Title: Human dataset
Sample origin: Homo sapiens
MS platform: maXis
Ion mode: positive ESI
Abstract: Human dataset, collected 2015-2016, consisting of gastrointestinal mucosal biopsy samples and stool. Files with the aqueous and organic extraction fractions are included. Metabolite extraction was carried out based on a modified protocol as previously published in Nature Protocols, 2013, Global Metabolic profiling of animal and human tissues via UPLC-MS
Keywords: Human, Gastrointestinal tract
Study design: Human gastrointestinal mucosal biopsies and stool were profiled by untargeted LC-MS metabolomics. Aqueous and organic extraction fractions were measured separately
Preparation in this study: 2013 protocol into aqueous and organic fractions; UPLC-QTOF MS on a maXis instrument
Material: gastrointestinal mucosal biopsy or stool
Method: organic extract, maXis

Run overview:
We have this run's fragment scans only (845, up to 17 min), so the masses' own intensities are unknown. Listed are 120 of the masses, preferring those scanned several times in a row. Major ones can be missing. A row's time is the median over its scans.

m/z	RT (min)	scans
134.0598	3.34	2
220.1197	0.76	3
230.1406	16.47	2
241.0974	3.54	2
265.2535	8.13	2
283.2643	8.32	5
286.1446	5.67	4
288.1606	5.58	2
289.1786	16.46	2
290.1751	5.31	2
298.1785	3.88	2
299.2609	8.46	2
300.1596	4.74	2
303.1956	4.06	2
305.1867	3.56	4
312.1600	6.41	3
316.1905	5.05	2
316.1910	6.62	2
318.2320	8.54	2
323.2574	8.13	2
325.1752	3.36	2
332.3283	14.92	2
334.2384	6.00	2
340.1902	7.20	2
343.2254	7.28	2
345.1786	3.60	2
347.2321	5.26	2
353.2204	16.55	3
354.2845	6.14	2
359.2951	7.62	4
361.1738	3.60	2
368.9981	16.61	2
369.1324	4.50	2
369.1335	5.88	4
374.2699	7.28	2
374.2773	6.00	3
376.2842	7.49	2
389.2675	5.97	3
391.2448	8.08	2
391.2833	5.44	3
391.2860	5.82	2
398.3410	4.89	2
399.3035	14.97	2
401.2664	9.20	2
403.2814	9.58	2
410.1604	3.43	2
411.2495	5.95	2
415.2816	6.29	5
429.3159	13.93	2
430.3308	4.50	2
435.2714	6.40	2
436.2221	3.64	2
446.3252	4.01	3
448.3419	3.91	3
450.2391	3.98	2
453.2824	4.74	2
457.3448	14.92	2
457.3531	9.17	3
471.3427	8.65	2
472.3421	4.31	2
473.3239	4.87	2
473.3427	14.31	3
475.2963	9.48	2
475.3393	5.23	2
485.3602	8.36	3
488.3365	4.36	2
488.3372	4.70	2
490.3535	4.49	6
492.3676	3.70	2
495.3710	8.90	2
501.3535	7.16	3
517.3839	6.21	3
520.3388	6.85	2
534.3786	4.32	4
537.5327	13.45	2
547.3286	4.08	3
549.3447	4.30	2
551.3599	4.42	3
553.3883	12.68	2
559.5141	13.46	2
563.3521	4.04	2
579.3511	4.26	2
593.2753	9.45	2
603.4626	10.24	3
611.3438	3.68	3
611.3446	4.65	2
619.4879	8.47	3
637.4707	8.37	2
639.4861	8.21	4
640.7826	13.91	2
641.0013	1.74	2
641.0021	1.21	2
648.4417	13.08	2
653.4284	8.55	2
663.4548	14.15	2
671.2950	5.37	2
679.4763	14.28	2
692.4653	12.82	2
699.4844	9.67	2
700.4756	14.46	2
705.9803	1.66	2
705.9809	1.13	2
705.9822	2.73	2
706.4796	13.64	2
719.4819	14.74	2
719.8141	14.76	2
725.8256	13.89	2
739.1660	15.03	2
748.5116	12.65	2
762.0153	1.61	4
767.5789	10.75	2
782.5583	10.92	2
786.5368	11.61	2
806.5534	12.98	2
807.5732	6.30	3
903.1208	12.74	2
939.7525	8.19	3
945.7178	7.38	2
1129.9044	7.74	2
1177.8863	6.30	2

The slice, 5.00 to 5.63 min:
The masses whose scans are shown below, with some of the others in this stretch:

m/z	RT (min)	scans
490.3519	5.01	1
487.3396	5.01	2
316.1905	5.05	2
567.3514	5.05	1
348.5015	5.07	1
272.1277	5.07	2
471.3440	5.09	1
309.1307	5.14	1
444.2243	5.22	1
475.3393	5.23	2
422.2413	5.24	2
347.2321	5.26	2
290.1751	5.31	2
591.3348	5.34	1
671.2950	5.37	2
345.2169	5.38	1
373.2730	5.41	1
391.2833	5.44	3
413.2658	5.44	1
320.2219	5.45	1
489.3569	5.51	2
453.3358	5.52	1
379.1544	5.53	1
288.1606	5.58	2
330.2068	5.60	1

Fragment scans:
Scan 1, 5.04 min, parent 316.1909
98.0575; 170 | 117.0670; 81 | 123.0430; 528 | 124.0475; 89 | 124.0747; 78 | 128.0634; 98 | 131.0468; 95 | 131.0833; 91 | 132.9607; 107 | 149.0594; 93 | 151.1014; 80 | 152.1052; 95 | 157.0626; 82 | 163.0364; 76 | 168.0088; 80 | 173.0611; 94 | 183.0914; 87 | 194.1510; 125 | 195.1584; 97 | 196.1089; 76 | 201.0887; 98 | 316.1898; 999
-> Best ion formula, uncertain: C19H26NO3+.

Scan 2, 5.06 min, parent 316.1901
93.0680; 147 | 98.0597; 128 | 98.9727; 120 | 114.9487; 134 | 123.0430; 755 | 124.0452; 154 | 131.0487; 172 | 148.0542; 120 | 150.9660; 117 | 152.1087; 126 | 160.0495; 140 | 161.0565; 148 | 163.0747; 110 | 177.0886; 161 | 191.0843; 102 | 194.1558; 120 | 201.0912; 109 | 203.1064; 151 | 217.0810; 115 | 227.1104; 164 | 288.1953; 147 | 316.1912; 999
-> Best ion formula, uncertain: C19H26NO3+.

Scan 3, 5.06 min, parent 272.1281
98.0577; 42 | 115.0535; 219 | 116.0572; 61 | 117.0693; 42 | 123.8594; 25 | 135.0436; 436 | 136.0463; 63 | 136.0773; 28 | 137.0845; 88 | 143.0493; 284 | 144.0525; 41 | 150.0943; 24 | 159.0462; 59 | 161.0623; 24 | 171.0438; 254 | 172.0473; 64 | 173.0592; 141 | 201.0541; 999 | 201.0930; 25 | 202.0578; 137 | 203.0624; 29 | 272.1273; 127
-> [M+H]+ of Piperyline (C16H17NO3); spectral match. O=C(C=CC=Cc1ccc2c(c1)OCO2)N1CCCC1. (Organoheterocyclic compounds > Benzodioxoles).
Annotated peaks: 272.1273 = C16H18NO3+ (precursor); 201.0541 = C12H9O3+ (piece *C(=O)C=CC=Cc1ccc2c(c1)OCO2); 173.0592 = C11H9O2+ (piece *C=CC=Cc1ccc2c(c1)OCO2); 171.0438 = C11H7O2+; 143.0493 = C10H7O+; 135.0436 = C8H7O2+; 117.0693 = C9H9+; 115.0535 = C9H7+

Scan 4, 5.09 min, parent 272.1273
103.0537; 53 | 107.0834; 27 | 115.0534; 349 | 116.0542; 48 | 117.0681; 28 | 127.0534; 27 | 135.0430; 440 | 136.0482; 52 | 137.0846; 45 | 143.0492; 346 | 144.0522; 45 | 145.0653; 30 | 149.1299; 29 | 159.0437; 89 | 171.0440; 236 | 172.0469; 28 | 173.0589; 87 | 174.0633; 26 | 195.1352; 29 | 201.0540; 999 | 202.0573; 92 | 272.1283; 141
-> [M+H]+, C16H17NO3, C(=O)(C=CC=Cc1ccc2c(c1)OCO2)N1CCCC1, Piperyline [level 2]. Belongs to Organoheterocyclic compounds > Benzodioxoles.
Annotated peaks: 272.1283 = C16H18NO3+ (precursor); 201.0540 = C12H9O3+ (piece *C(=O)C=CC=Cc1ccc2c(c1)OCO2); 173.0589 = C11H9O2+ (piece *C=CC=Cc1ccc2c(c1)OCO2); 171.0440 = C11H7O2+; 159.0437 = C10H7O2+; 145.0653 = C10H9O+; 143.0492 = C10H7O+; 135.0430 = C8H7O2+; 117.0681 = C9H9+; 115.0534 = C9H7+; 103.0537 = C8H7+

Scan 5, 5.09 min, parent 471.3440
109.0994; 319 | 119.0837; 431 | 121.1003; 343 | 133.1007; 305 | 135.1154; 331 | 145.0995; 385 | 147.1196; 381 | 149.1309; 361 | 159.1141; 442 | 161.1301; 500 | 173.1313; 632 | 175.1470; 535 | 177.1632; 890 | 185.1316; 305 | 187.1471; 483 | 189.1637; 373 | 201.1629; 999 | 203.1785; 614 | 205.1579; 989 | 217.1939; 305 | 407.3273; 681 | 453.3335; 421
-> Composition C30H47O4+; not identified further. Class: Prenol lipids.
Annotated peaks: 453.3335 = C30H45O3+; 407.3273 = C29H43O+; 217.1939 = C16H25+; 205.1579 = C14H21O+; 203.1785 = C15H23+; 201.1629 = C15H21+; 189.1637 = C14H21+; 187.1471 = C14H19+; 185.1316 = C14H17+; 177.1632 = C13H21+; 175.1470 = C13H19+; 173.1313 = C13H17+; 149.1309 = C11H17+; 145.0995 = C11H13+; 135.1154 = C10H15+; 133.1007 = C10H13+; 121.1003 = C9H13+; 109.0994 = C8H13+

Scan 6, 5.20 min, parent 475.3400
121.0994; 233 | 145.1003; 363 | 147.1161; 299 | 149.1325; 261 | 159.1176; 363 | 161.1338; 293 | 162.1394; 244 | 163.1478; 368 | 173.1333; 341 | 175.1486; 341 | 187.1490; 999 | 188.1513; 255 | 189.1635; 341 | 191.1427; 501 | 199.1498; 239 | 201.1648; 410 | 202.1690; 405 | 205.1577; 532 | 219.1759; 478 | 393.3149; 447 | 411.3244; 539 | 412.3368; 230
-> Best ion formula, uncertain: C29H47O5+.
Annotated peaks: 411.3244 = C28H43O2+; 393.3149 = C28H41O+; 219.1759 = C15H23O+; 205.1577 = C14H21O+; 201.1648 = C15H21+; 199.1498 = C15H19+; 191.1427 = C13H19O+; 189.1635 = C14H21+; 187.1490 = C14H19+; 175.1486 = C13H19+; 173.1333 = C13H17+; 163.1478 = C12H19+; 161.1338 = C12H17+; 159.1176 = C12H15+; 149.1325 = C11H17+; 147.1161 = C11H15+; 145.1003 = C11H13+

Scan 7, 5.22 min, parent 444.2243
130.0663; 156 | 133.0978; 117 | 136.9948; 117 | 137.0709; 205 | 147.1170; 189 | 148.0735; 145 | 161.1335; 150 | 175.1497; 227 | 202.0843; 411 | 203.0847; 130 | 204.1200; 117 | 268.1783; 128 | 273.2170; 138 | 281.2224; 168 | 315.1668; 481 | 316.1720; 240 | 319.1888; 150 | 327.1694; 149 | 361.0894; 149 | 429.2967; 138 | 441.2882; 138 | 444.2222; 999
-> Ion C25H31N3NaO3+, likely [M+Na]+ of C25H31N3O3; structure open. This ion alone may not settle the call.
Annotated peaks: 444.2222 = C25H31N3NaO3+ (precursor); 161.1335 = C12H17+; 148.0735 = C7H11NNaO+; 147.1170 = C11H15+; 137.0709 = C7H9N2O+; 136.9948 = C3H2N2NaO3+; 130.0663 = C9H8N+

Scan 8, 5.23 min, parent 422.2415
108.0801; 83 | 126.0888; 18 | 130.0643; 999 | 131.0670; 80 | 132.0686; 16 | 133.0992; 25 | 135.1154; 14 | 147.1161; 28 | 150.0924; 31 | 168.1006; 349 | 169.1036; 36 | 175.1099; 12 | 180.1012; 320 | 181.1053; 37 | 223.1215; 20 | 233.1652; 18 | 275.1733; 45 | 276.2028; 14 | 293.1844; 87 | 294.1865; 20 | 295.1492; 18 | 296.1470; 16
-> Elutes with scan 7, and together they fit one molecule, C25H31N3O3, as [M+Na]+ there and [M+H]+ here. That would make the ion C25H32N3O3+.
Annotated peaks: 293.1844 = C16H25N2O3+; 275.1733 = C16H23N2O2+; 180.1012 = C10H14NO2+; 168.1006 = C9H14NO2+; 130.0643 = C9H8N+; 108.0801 = C7H10N+

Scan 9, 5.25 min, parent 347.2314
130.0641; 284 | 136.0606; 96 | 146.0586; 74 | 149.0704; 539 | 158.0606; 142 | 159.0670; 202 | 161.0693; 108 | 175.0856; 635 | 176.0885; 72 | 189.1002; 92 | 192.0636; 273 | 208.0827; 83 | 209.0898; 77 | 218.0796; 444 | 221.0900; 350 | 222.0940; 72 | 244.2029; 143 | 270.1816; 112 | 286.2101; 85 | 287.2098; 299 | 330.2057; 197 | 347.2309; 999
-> Ion C20H31N2O3+, likely [M+H]+ of C20H30N2O3; structure open.
Annotated peaks: 347.2309 = C20H31N2O3+ (precursor); 330.2057 = C20H28NO3+; 287.2098 = C18H27N2O+; 221.0900 = C11H13N2O3+; 218.0796 = C12H12NO3+; 209.0898 = C10H13N2O3+; 192.0636 = C10H10NO3+; 189.1002 = C11H13N2O+; 175.0856 = C10H11N2O+; 161.0693 = C9H9N2O+; 158.0606 = C10H8NO+; 149.0704 = C8H9N2O+; 146.0586 = C9H8NO+; 130.0641 = C9H8N+

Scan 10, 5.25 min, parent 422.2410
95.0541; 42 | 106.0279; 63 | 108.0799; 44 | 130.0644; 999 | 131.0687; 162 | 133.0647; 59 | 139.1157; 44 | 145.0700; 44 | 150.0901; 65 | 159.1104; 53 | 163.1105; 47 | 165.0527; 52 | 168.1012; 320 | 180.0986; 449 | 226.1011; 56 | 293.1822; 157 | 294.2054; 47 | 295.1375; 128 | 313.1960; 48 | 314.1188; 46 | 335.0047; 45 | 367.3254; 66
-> Comes out with scan 7, and together they fit one molecule, C25H31N3O3, as [M+Na]+ there and [M+H]+ here. That would make the ion C25H32N3O3+.
Annotated peaks: 313.1960 = C24H25+; 294.2054 = C17H28NO3+; 168.1012 = C9H14NO2+; 163.1105 = C11H15O+; 150.0901 = C9H12NO+; 133.0647 = C9H9O+; 130.0644 = C9H8N+; 108.0799 = C7H10N+; 106.0279 = C6H4NO+

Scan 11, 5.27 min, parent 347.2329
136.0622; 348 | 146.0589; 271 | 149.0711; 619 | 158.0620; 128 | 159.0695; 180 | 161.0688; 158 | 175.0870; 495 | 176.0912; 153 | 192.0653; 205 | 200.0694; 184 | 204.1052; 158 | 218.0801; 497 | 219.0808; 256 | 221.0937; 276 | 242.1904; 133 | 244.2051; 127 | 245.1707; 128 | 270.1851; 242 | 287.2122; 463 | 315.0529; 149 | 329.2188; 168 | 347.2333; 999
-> Best ion formula, uncertain: C20H31N2O3+.
Annotated peaks: 347.2333 = C20H31N2O3+ (precursor); 329.2188 = C20H29N2O2+; 287.2122 = C18H27N2O+; 270.1851 = C18H24NO+; 244.2051 = C17H26N+; 242.1904 = C17H24N+; 221.0937 = C11H13N2O3+; 218.0801 = C12H12NO3+; 192.0653 = C10H10NO3+; 175.0870 = C10H11N2O+; 149.0711 = C8H9N2O+; 146.0589 = C9H8NO+

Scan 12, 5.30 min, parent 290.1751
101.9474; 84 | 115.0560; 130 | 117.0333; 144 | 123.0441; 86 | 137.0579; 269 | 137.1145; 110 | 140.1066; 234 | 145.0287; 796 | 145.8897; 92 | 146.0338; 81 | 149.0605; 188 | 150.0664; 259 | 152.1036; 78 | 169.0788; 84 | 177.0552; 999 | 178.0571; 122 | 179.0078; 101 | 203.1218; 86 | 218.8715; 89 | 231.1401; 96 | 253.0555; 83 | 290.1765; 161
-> Best ion formula, uncertain: C17H24NO3+.
Annotated peaks: 290.1765 = C17H24NO3+ (precursor); 177.0552 = C10H9O3+; 149.0605 = C9H9O2+; 145.0287 = C9H5O2+; 140.1066 = C8H14NO+; 137.0579 = C8H9O2+; 123.0441 = C7H7O2+; 117.0333 = C8H5O+

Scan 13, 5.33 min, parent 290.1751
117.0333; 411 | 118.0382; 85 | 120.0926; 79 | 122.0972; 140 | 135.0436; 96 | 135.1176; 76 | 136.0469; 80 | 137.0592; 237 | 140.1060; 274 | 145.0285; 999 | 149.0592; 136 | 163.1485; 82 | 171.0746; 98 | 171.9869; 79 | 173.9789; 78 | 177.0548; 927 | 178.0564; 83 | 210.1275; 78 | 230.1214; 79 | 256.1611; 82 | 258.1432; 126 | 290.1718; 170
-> Best ion formula, uncertain: C17H24NO3+.
Annotated peaks: 290.1718 = C17H24NO3+ (precursor); 210.1275 = C15H16N+; 177.0548 = C10H9O3+; 163.1485 = C12H19+; 149.0592 = C9H9O2+; 145.0285 = C9H5O2+; 140.1060 = C8H14NO+; 137.0592 = C8H9O2+; 135.1176 = C10H15+; 135.0436 = C8H7O2+; 122.0972 = C8H12N+; 117.0333 = C8H5O+

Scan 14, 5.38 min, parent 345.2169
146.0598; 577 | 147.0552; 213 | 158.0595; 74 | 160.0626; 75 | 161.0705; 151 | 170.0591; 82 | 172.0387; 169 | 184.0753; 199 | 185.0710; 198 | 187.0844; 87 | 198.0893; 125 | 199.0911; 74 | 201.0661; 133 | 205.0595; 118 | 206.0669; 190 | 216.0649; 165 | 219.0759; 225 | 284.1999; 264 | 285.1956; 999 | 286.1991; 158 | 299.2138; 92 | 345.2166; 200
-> Ion C20H29N2O3+, likely [M+H]+ of C20H28N2O3; structure open.
Annotated peaks: 345.2166 = C20H29N2O3+ (precursor); 299.2138 = C19H27N2O+; 285.1956 = C18H25N2O+; 284.1999 = C19H26NO+; 219.0759 = C11H11N2O3+; 216.0649 = C12H10NO3+; 205.0595 = C10H9N2O3+; 201.0661 = C11H9N2O2+; 198.0893 = C13H12NO+; 187.0844 = C11H11N2O+; 185.0710 = C11H9N2O+; 184.0753 = C12H10NO+; 172.0387 = C10H6NO2+; 170.0591 = C11H8NO+; 161.0705 = C9H9N2O+; 158.0595 = C10H8NO+; 147.0552 = C8H7N2O+; 146.0598 = C9H8NO+

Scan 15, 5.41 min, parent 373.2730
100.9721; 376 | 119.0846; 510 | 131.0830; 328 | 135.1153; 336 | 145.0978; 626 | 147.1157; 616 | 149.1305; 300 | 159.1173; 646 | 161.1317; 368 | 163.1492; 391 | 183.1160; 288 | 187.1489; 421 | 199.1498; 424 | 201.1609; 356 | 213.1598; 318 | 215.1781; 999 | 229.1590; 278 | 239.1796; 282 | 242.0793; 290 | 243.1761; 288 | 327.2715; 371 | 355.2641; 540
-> Composition C24H37O3+; not identified further. Class: Steroids and steroid derivatives.
Annotated peaks: 355.2641 = C24H35O2+; 243.1761 = C17H23O+; 239.1796 = C18H23+; 229.1590 = C16H21O+; 215.1781 = C16H23+; 199.1498 = C15H19+; 187.1489 = C14H19+; 183.1160 = C14H15+; 163.1492 = C12H19+; 161.1317 = C12H17+; 159.1173 = C12H15+; 147.1157 = C11H15+; 135.1153 = C10H15+; 119.0846 = C9H11+

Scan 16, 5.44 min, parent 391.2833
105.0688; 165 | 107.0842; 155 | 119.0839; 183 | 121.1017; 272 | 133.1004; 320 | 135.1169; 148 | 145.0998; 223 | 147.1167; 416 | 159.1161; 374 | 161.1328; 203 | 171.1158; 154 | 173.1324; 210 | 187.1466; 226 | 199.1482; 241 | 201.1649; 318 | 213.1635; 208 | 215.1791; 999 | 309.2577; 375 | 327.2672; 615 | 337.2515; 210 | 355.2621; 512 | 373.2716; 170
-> Level 2: 12-Ketolithocholic acid | C24H38O4 | [M+H]+ | CC(CCC(=O)O)C1CCC2C3CCC4CC(O)CCC4(C)C3CC(=O)C12C. (Steroids and steroid derivatives).
Annotated peaks: 373.2716 = C24H37O3+; 355.2621 = C24H35O2+; 337.2515 = C24H33O+; 327.2672 = C23H35O+; 309.2577 = C23H33+; 215.1791 = C16H23+; 213.1635 = C16H21+; 201.1649 = C15H21+; 199.1482 = C15H19+; 187.1466 = C14H19+; 173.1324 = C13H17+; 171.1158 = C13H15+; 161.1328 = C12H17+; 159.1161 = C12H15+; 147.1167 = C11H15+; 145.0998 = C11H13+; 135.1169 = C10H15+; 133.1004 = C10H13+; 121.1017 = C9H13+; 119.0839 = C9H11+; 107.0842 = C8H11+; 105.0688 = C8H9+

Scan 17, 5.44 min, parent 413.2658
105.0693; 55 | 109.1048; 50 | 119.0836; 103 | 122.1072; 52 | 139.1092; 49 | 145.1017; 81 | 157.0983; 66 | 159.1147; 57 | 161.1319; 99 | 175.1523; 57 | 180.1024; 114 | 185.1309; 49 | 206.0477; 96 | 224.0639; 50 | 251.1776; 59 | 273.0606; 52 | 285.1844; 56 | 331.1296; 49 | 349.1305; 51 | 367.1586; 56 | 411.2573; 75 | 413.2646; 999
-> Comes out with scan 16, and the two masses fit one molecule, C24H38O4, as [M+H]+ there and [M+Na]+ here. So this ion is probably C24H38NaO4+.

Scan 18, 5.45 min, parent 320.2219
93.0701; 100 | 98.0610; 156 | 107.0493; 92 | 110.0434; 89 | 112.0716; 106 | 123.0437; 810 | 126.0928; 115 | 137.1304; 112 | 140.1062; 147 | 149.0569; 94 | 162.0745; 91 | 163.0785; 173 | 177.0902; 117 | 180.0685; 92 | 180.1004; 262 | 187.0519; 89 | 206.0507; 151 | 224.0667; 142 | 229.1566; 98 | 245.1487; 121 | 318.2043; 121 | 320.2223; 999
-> Best ion formula, uncertain: C19H30NO3+.

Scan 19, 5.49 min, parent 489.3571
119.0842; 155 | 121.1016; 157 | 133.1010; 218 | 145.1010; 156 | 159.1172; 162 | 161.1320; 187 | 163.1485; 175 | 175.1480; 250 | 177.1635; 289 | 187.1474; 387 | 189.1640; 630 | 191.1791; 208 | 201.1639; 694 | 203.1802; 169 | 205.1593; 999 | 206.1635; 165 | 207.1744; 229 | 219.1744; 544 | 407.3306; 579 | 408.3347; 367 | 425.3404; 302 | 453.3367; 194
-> C30H48O5, [M+H]+: euscaphic acid or an isomer (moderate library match). CC1CCC2(C(=O)O)CCC3(C)C(=CCC4C5(C)CC(O)C(O)C(C)(C)C5CCC43C)C2C1(C)O Could also be arjunic acid (CC1(C)CCC2(C(=O)O)CCC3(C)C(=CCC4C5(C)CC(O)C(O)C(C)(C)C5CCC43C)C2C1O). (Lipids and lipid-like molecules > Prenol lipids).
Annotated peaks: 453.3367 = C30H45O3+; 425.3404 = C29H45O2+; 407.3306 = C29H43O+; 219.1744 = C15H23O+; 207.1744 = C14H23O+; 205.1593 = C14H21O+; 201.1639 = C15H21+; 191.1791 = C14H23+; 189.1640 = C14H21+; 187.1474 = C14H19+; 177.1635 = C13H21+; 175.1480 = C13H19+; 161.1320 = C12H17+; 159.1172 = C12H15+; 145.1010 = C11H13+; 133.1010 = C10H13+; 121.1016 = C9H13+; 119.0842 = C9H11+

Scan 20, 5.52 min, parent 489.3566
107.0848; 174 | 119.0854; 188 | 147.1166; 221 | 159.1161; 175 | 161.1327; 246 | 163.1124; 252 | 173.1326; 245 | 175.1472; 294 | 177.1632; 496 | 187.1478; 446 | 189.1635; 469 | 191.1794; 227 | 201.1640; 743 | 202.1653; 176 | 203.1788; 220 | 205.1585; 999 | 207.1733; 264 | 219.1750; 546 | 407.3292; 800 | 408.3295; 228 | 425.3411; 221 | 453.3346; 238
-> Formula C30H48O5, ion [M+H]+. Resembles euscaphic acid (CC1CCC2(C(=O)O)CCC3(C)C(=CCC4C5(C)CC(O)C(O)C(C)(C)C5CCC43C)C2C1(C)O) but not peak for peak; possibly an isomer. The isomer arjunic acid (CC1(C)CCC2(C(=O)O)CCC3(C)C(=CCC4C5(C)CC(O)C(O)C(C)(C)C5CCC43C)C2C1O) fits about as well. Compound class: Lipids and lipid-like molecules > Prenol lipids.
Annotated peaks: 425.3411 = C29H45O2+; 407.3292 = C29H43O+; 219.1750 = C15H23O+; 207.1733 = C14H23O+; 205.1585 = C14H21O+; 201.1640 = C15H21+; 191.1794 = C14H23+; 189.1635 = C14H21+; 187.1478 = C14H19+; 177.1632 = C13H21+; 175.1472 = C13H19+; 173.1326 = C13H17+; 163.1124 = C11H15O+; 161.1327 = C12H17+; 159.1161 = C12H15+; 147.1166 = C11H15+; 119.0854 = C9H11+; 107.0848 = C8H11+

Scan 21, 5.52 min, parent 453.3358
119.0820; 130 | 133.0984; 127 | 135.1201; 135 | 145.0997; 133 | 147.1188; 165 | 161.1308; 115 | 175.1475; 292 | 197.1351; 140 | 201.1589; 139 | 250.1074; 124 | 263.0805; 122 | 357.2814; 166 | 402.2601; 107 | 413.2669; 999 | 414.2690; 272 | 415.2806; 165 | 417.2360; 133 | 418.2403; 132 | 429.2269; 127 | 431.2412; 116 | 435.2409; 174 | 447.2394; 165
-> Best ion formula, uncertain: C30H45O3+. A better scan would help confirm this. Some main peaks are unassigned, so the spectrum may be mixed.

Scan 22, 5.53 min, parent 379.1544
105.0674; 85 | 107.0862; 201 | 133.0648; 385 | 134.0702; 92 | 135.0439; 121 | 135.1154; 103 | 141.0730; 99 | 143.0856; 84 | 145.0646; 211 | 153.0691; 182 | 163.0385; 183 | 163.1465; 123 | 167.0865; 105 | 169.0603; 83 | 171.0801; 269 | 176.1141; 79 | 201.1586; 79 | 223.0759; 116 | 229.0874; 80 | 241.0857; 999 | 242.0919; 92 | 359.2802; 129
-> Low-mass fragments fit 143.0856 C11H11+, 107.0862 C8H11+.

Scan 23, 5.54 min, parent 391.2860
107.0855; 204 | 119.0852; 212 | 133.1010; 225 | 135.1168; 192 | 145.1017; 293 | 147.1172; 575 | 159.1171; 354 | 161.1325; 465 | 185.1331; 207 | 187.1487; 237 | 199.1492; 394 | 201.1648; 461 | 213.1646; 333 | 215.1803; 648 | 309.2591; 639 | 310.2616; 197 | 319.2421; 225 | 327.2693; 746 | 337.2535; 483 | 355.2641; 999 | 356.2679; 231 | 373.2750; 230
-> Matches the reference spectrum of 12-Ketolithocholic acid. Formula C24H38O4, ion [M+H]+, structure CC(CCC(=O)O)C1CCC2C3CCC4CC(O)CCC4(C)C3CC(=O)C12C. Class: Lipids and lipid-like molecules > Steroids and steroid derivatives.
Annotated peaks: 373.2750 = C24H37O3+; 355.2641 = C24H35O2+; 337.2535 = C24H33O+; 327.2693 = C23H35O+; 319.2421 = C24H31+; 309.2591 = C23H33+; 215.1803 = C16H23+; 213.1646 = C16H21+; 201.1648 = C15H21+; 199.1492 = C15H19+; 187.1487 = C14H19+; 185.1331 = C14H17+; 161.1325 = C12H17+; 159.1171 = C12H15+; 147.1172 = C11H15+; 145.1017 = C11H13+; 135.1168 = C10H15+; 133.1010 = C10H13+; 119.0852 = C9H11+; 107.0855 = C8H11+

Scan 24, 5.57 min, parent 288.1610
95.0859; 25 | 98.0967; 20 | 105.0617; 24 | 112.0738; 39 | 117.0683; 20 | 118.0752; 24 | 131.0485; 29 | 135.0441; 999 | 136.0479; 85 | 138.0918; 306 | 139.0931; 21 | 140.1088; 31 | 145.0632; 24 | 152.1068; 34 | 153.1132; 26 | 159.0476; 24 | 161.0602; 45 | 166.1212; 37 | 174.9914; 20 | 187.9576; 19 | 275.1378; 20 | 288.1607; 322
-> Formula C17H21NO3, ion [M+H]+. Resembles Piperanine (O=C(C=CCCc1ccc2c(c1)OCO2)N1CCCCC1) but not peak for peak; possibly an isomer. Belongs to Organoheterocyclic compounds > Benzodioxoles.
Annotated peaks: 288.1607 = C17H22NO3+ (precursor); 166.1212 = C10H16NO+; 161.0602 = C10H9O2+; 152.1068 = C9H14NO+; 138.0918 = C8H12NO+; 135.0441 = C8H7O2+; 131.0485 = C9H7O+; 117.0683 = C9H9+

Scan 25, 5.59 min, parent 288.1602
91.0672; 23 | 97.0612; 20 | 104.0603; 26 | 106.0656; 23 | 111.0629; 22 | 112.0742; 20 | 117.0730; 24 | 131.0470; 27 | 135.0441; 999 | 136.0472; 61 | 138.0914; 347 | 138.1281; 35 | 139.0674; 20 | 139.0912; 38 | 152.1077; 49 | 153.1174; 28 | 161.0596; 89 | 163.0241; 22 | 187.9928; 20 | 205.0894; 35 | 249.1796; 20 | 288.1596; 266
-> C17H21NO3, [M+H]+: Piperanine or an isomer (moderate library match). O=C(C=CCCc1ccc2c(c1)OCO2)N1CCCCC1. Class: Organoheterocyclic compounds > Benzodioxoles.
Annotated peaks: 288.1596 = C17H22NO3+ (precursor); 161.0596 = C10H9O2+; 152.1077 = C9H14NO+; 138.0914 = C8H12NO+; 135.0441 = C8H7O2+

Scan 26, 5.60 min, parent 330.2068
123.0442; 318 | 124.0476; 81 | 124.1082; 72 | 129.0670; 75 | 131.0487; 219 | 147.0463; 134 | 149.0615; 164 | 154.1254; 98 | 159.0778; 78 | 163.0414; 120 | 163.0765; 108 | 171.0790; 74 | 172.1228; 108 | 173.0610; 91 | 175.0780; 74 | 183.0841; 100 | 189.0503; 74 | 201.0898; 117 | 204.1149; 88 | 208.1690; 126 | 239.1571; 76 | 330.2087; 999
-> Best ion formula, uncertain: C20H28NO3+.

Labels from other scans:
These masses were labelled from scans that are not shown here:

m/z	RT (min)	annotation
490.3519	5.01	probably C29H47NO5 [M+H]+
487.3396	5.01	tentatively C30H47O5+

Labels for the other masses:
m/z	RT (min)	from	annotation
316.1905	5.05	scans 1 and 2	tentatively C19H26NO3+
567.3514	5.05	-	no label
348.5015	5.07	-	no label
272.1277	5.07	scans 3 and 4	putatively Piperyline, C16H17NO3 [M+H]+
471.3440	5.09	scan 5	C30H47O4+
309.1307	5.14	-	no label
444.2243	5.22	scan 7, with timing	probably [M+Na]+ of the molecule that gives 422.2413 (C25H31N3O3)
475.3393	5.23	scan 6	tentatively C29H47O5+
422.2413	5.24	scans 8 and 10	probably C25H31N3O3 [M+H]+
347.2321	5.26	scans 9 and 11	probably C20H30N2O3 [M+H]+
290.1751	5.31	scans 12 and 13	tentatively C17H24NO3+
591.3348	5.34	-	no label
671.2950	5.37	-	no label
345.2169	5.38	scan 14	probably C20H28N2O3 [M+H]+
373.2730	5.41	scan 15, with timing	probably [M+H-H2O]+ of the molecule that gives 391.2833 (putatively 12-Ketolithocholic acid)
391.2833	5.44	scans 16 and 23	putatively 12-Ketolithocholic acid, C24H38O4 [M+H]+
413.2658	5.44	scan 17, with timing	probably [M+Na]+ of the molecule that gives 391.2833 (putatively 12-Ketolithocholic acid)
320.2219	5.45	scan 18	tentatively C19H30NO3+
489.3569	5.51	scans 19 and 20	tentatively euscaphic acid or an isomer, C30H48O5 [M+H]+
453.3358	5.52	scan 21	tentatively C30H45O3+ (the spectrum may be mixed)
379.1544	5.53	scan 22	no label
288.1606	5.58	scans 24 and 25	tentatively Piperanine or an isomer, C17H21NO3 [M+H]+
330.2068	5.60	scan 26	tentatively C20H28NO3+

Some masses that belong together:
- At 5.24 min, 2 masses probably come from one molecule, C25H31N3O3: 422.2413 [M+H]+ and 444.2243 [M+Na]+.
- At 5.44 min, 3 masses probably come from one molecule, putatively 12-Ketolithocholic acid (C24H38O4): 391.2833 [M+H]+, 413.2658 [M+Na]+ and 373.2730 [M+H-H2O]+.